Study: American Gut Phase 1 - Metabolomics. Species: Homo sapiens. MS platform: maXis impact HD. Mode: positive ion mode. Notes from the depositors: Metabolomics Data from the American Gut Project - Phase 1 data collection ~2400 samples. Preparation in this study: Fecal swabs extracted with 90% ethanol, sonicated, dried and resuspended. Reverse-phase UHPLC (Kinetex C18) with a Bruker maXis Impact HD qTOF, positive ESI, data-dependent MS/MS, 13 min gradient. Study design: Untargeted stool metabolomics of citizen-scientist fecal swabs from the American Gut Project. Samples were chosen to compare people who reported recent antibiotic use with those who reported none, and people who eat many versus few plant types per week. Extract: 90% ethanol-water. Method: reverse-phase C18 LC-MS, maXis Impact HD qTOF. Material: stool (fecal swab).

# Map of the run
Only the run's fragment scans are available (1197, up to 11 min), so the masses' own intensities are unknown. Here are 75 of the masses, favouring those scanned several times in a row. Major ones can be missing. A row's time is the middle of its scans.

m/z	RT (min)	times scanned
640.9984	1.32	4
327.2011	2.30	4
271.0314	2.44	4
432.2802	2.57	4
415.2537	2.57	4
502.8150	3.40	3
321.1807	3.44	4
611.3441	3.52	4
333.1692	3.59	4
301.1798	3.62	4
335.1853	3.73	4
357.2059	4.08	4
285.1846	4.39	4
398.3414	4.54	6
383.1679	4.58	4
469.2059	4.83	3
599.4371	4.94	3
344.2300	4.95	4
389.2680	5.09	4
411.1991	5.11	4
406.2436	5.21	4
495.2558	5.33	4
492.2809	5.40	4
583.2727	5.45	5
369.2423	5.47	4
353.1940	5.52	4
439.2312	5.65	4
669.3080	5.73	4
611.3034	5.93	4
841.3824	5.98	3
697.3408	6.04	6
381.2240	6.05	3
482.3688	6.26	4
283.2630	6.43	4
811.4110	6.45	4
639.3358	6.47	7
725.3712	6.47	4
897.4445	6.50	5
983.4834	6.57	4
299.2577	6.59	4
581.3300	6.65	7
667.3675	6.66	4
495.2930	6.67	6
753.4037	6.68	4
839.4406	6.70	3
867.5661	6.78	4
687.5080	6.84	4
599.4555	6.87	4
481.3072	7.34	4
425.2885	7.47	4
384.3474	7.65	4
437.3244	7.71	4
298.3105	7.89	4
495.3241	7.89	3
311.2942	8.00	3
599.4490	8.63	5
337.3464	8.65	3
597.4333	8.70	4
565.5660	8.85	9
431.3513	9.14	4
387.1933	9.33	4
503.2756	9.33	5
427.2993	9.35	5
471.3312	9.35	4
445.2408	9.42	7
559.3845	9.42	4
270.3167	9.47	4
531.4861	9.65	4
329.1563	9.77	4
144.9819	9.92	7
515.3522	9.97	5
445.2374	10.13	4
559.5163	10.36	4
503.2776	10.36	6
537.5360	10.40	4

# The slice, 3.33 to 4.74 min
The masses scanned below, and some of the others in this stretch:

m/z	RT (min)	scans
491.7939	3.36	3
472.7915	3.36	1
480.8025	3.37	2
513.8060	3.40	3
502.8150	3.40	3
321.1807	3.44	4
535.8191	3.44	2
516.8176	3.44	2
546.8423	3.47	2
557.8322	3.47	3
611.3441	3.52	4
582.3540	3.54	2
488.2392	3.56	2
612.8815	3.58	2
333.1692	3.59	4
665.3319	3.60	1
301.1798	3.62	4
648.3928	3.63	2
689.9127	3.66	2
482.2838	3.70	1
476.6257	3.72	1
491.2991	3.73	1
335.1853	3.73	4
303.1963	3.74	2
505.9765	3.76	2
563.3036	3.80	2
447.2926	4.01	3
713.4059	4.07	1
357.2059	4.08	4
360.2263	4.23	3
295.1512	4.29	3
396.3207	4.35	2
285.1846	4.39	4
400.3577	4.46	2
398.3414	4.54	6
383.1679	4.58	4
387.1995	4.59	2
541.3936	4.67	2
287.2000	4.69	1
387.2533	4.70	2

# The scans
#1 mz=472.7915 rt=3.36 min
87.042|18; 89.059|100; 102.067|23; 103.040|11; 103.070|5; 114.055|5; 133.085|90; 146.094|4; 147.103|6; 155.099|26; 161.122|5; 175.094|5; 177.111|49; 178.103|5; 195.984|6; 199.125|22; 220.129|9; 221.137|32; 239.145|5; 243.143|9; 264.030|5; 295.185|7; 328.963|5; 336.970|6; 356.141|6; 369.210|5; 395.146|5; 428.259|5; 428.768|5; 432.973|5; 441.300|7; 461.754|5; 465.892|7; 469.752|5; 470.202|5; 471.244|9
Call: Fragments with one fitting formula: 114.055 C5H8NO2+, 89.059 C4H9O2+.

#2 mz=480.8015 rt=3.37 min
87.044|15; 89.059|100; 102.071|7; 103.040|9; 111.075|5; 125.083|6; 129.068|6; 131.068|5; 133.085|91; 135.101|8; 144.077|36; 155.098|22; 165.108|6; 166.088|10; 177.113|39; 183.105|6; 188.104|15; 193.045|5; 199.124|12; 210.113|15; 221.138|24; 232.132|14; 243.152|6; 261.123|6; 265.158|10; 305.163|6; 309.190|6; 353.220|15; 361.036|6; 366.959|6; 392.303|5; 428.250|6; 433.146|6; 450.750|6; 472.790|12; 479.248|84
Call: Fragments with one fitting formula: 135.101 C6H15O3+, 103.040 C4H7O3+, 89.059 C4H9O2+, 87.044 C4H7O2+.

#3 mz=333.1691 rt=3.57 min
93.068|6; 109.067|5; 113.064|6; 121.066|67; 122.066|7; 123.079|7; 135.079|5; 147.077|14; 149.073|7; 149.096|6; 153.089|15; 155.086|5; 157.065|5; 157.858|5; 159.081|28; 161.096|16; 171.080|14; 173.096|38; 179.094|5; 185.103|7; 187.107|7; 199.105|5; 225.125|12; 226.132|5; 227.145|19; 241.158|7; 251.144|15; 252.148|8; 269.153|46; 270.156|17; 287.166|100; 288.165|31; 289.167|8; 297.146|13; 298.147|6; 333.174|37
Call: Tentative composition C19H25O5+. Another ion of the same compound would help confirm this.

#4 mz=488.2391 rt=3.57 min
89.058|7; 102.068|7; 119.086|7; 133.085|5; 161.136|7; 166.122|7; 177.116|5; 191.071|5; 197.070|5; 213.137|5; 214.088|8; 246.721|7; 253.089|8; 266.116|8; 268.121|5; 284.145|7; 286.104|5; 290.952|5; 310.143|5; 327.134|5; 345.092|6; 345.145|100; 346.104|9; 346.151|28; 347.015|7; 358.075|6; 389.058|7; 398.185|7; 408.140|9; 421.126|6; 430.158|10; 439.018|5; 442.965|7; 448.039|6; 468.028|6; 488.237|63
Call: Composition C25H34N3O7+; not identified further. This scan alone may not settle the call.
Annotated peaks:
  488.237 = precursor
  430.158 = C21H24N3O7+ (C4H10 lost)
  398.185 = C25H24N3O2+
  345.145 = C18H21N2O5+ (C7H13NO2 lost)
  327.134 = C18H19N2O4+ (C7H15NO3 lost)
  310.143 = C19H20NO3+ (C6H14N2O4 lost)
  284.145 = C9H22N3O7+
  266.116 = C17H16NO2+
  213.137 = C14H17N2+
  197.070 = C12H9N2O+
  191.071 = C11H11O3+
  166.122 = C10H16NO+

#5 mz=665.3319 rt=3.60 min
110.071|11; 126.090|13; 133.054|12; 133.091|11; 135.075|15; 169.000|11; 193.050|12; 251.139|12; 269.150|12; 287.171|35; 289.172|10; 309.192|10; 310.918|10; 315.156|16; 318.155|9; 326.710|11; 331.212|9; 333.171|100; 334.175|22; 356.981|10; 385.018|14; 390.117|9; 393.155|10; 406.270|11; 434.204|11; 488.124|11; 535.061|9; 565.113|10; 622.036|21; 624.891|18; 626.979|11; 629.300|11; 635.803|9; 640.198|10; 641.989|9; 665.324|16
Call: Tentative composition C38H49O10+. Another ion of the same compound would help confirm this.

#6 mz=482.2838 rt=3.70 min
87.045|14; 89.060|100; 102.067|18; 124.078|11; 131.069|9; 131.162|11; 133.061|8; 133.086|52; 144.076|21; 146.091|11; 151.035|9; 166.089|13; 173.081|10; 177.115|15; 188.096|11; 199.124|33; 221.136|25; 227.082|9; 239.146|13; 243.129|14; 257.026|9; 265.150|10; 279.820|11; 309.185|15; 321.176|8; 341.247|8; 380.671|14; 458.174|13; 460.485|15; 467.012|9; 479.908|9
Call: Fragments with one fitting formula: 144.076 C5H10N3O2+, 133.086 C6H13O3+, 89.060 C4H9O2+, 87.045 C4H7O2+.

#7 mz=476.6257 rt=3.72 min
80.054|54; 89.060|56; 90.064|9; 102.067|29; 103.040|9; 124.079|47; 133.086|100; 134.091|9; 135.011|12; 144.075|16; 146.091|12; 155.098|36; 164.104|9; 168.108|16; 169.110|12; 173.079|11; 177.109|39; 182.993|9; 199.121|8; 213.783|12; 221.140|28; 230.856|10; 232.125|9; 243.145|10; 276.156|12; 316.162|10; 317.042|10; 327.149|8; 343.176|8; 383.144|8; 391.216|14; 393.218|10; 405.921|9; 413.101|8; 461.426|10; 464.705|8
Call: Fragments with one fitting formula: 146.091 C5H12N3O2+, 133.086 C6H13O3+, 89.060 C4H9O2+.

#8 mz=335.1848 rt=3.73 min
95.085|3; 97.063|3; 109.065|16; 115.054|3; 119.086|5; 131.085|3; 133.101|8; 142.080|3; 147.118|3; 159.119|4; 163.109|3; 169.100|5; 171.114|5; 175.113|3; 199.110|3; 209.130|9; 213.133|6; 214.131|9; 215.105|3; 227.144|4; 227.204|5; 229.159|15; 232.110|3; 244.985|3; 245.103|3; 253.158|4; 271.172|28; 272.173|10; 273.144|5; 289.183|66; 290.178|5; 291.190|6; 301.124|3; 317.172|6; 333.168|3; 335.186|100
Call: Composition C19H27O5+; not identified further. This scan alone may not settle the call.

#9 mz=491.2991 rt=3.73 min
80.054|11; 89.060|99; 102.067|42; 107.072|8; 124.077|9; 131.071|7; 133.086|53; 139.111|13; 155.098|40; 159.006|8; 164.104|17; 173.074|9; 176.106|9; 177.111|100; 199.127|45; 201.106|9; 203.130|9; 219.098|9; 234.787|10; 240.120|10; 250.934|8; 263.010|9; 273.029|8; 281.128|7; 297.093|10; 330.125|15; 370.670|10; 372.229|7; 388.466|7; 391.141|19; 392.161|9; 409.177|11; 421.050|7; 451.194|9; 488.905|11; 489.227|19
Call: Tentative composition C28H43O7+. Another ion of the same compound would help confirm this.
Annotated peaks:
  139.111 = C9H15O+

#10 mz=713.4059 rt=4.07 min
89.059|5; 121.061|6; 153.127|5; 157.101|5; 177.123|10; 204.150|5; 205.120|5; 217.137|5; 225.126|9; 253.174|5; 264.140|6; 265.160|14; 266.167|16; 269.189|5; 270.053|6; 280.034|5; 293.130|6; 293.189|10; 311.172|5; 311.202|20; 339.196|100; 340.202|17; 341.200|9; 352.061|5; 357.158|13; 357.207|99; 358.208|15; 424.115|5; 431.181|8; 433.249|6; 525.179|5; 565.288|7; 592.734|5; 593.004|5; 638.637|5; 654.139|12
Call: Tentative composition C44H57O8+. Another ion of the same compound would help confirm this.
Annotated peaks:
  357.207 = C22H29O4+
  339.196 = C22H27O3+
  293.189 = C21H25O+
  269.189 = C19H25O+
  266.167 = C19H22O+•
  265.160 = C19H21O+
  225.126 = C16H17O+
  157.101 = C12H13+
  153.127 = C10H17O+

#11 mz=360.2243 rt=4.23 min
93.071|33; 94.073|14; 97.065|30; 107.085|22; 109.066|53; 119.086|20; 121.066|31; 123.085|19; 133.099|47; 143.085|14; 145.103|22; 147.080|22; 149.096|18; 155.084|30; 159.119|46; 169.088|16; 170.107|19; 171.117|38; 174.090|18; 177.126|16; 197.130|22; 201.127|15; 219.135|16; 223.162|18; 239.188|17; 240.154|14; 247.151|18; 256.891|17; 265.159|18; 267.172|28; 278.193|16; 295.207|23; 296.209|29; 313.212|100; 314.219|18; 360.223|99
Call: Mass differences fit CH2O2 to 314.219, CH2O2 + H2O to 296.209. Fragments with one fitting formula: 149.096 C10H13O+, 143.085 C11H11+, 119.086 C9H11+, 107.085 C8H11+, 97.065 C6H9O+, 93.071 C7H9+.

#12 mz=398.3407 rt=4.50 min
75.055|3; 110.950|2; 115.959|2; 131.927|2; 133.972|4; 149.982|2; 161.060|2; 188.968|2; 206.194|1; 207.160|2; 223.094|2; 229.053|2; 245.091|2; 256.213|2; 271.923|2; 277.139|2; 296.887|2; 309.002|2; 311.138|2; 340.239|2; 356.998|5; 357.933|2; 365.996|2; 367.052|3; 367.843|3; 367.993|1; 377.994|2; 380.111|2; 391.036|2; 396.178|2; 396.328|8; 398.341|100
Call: Tentative composition C27H44NO+. This scan alone may not settle the call.

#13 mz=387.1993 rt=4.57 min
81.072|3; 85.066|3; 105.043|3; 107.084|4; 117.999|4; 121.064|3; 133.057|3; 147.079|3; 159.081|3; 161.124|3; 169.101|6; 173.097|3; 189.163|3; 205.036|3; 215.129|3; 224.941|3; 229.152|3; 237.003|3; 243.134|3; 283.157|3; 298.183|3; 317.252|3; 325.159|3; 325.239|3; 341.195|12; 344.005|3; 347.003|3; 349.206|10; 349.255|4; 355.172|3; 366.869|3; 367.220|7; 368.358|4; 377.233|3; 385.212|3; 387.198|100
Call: Mass differences fit CH4O to 355.172, CH2O2 to 341.195. Fragments with one fitting formula: 169.101 C13H13+, 85.066 C5H9O+.

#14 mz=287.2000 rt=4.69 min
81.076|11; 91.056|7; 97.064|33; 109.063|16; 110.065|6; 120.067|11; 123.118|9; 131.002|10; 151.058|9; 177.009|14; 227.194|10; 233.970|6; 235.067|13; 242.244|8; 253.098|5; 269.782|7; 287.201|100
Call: Tentatively 4-Androstene-3,17-dione, CC12CCC3C(CCC4=CC(=O)CCC43C)C1CCC2=O or a related isomer (C19H26O2, [M+H]+).

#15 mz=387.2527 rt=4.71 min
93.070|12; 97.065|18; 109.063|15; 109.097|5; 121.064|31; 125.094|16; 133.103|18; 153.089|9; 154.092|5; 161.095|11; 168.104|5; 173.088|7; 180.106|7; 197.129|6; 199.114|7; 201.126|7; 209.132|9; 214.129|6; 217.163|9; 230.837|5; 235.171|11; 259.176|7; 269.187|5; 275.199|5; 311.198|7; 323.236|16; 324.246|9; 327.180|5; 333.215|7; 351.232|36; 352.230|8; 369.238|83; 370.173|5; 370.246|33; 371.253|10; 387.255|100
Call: C24H35O4+; most likely C24H34O4 as [M+H]+. No structure assigned.

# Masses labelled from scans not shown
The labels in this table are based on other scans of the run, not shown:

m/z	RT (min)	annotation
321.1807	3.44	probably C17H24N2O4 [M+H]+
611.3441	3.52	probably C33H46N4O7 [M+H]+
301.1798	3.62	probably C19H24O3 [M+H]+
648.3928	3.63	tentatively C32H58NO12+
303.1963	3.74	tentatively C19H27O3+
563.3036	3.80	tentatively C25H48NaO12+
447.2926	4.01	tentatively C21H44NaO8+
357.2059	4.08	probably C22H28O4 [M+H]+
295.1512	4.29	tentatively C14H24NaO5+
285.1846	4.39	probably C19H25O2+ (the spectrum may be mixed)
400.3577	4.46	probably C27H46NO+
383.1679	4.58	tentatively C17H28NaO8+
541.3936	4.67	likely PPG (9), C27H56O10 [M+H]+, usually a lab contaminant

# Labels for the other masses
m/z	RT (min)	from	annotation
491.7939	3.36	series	probably a PEG-type polymer or detergent, one of a series 44.026 Da apart in neutral mass
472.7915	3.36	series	probably a PEG-type polymer or detergent, one of a series 44.026 Da apart in neutral mass
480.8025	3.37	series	probably a PEG-type polymer or detergent, one of a series 44.026 Da apart in neutral mass
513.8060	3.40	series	probably a PEG-type polymer or detergent, one of a series 44.026 Da apart in neutral mass
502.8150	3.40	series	probably a PEG-type polymer or detergent, one of a series 44.026 Da apart in neutral mass
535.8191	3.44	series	probably a PEG-type polymer or detergent, one of a series 44.026 Da apart in neutral mass
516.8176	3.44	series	probably a PEG-type polymer or detergent, one of a series 44.026 Da apart in neutral mass
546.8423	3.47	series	probably a PEG-type polymer or detergent, one of a series 44.026 Da apart in neutral mass
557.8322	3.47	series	probably a PEG-type polymer or detergent, one of a series 44.026 Da apart in neutral mass
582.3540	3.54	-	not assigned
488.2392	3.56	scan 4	probably C25H34N3O7+
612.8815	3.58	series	probably a PEG-type polymer or detergent, one of a series 44.026 Da apart in neutral mass
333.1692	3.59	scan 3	tentatively C19H25O5+
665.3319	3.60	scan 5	tentatively C38H49O10+
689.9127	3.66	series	probably a PEG-type polymer or detergent, one of a series 44.026 Da apart in neutral mass
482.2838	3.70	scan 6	not assigned
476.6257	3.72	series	probably a PEG-type polymer or detergent, one of a series 44.026 Da apart in neutral mass
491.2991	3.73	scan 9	tentatively C28H43O7+, in a PEG-type series, so probably a contaminant
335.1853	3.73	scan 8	probably C19H27O5+
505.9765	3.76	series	probably a PEG-type polymer or detergent, one of a series 44.026 Da apart in neutral mass
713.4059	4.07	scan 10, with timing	probably [2M+H]+ of the molecule that gives 357.2059 (C22H28O4)
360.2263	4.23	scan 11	not assigned
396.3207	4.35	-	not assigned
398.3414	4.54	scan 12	tentatively C27H44NO+
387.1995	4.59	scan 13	not assigned
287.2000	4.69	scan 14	tentatively 4-Androstene-3,17-dione or an isomer, C19H26O2 [M+H]+
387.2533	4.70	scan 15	probably C24H34O4 [M+H]+

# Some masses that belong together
- At 4.08 min, 2 masses probably come from one molecule, C22H28O4: 357.2059 [M+H]+ and 713.4059 [2M+H]+.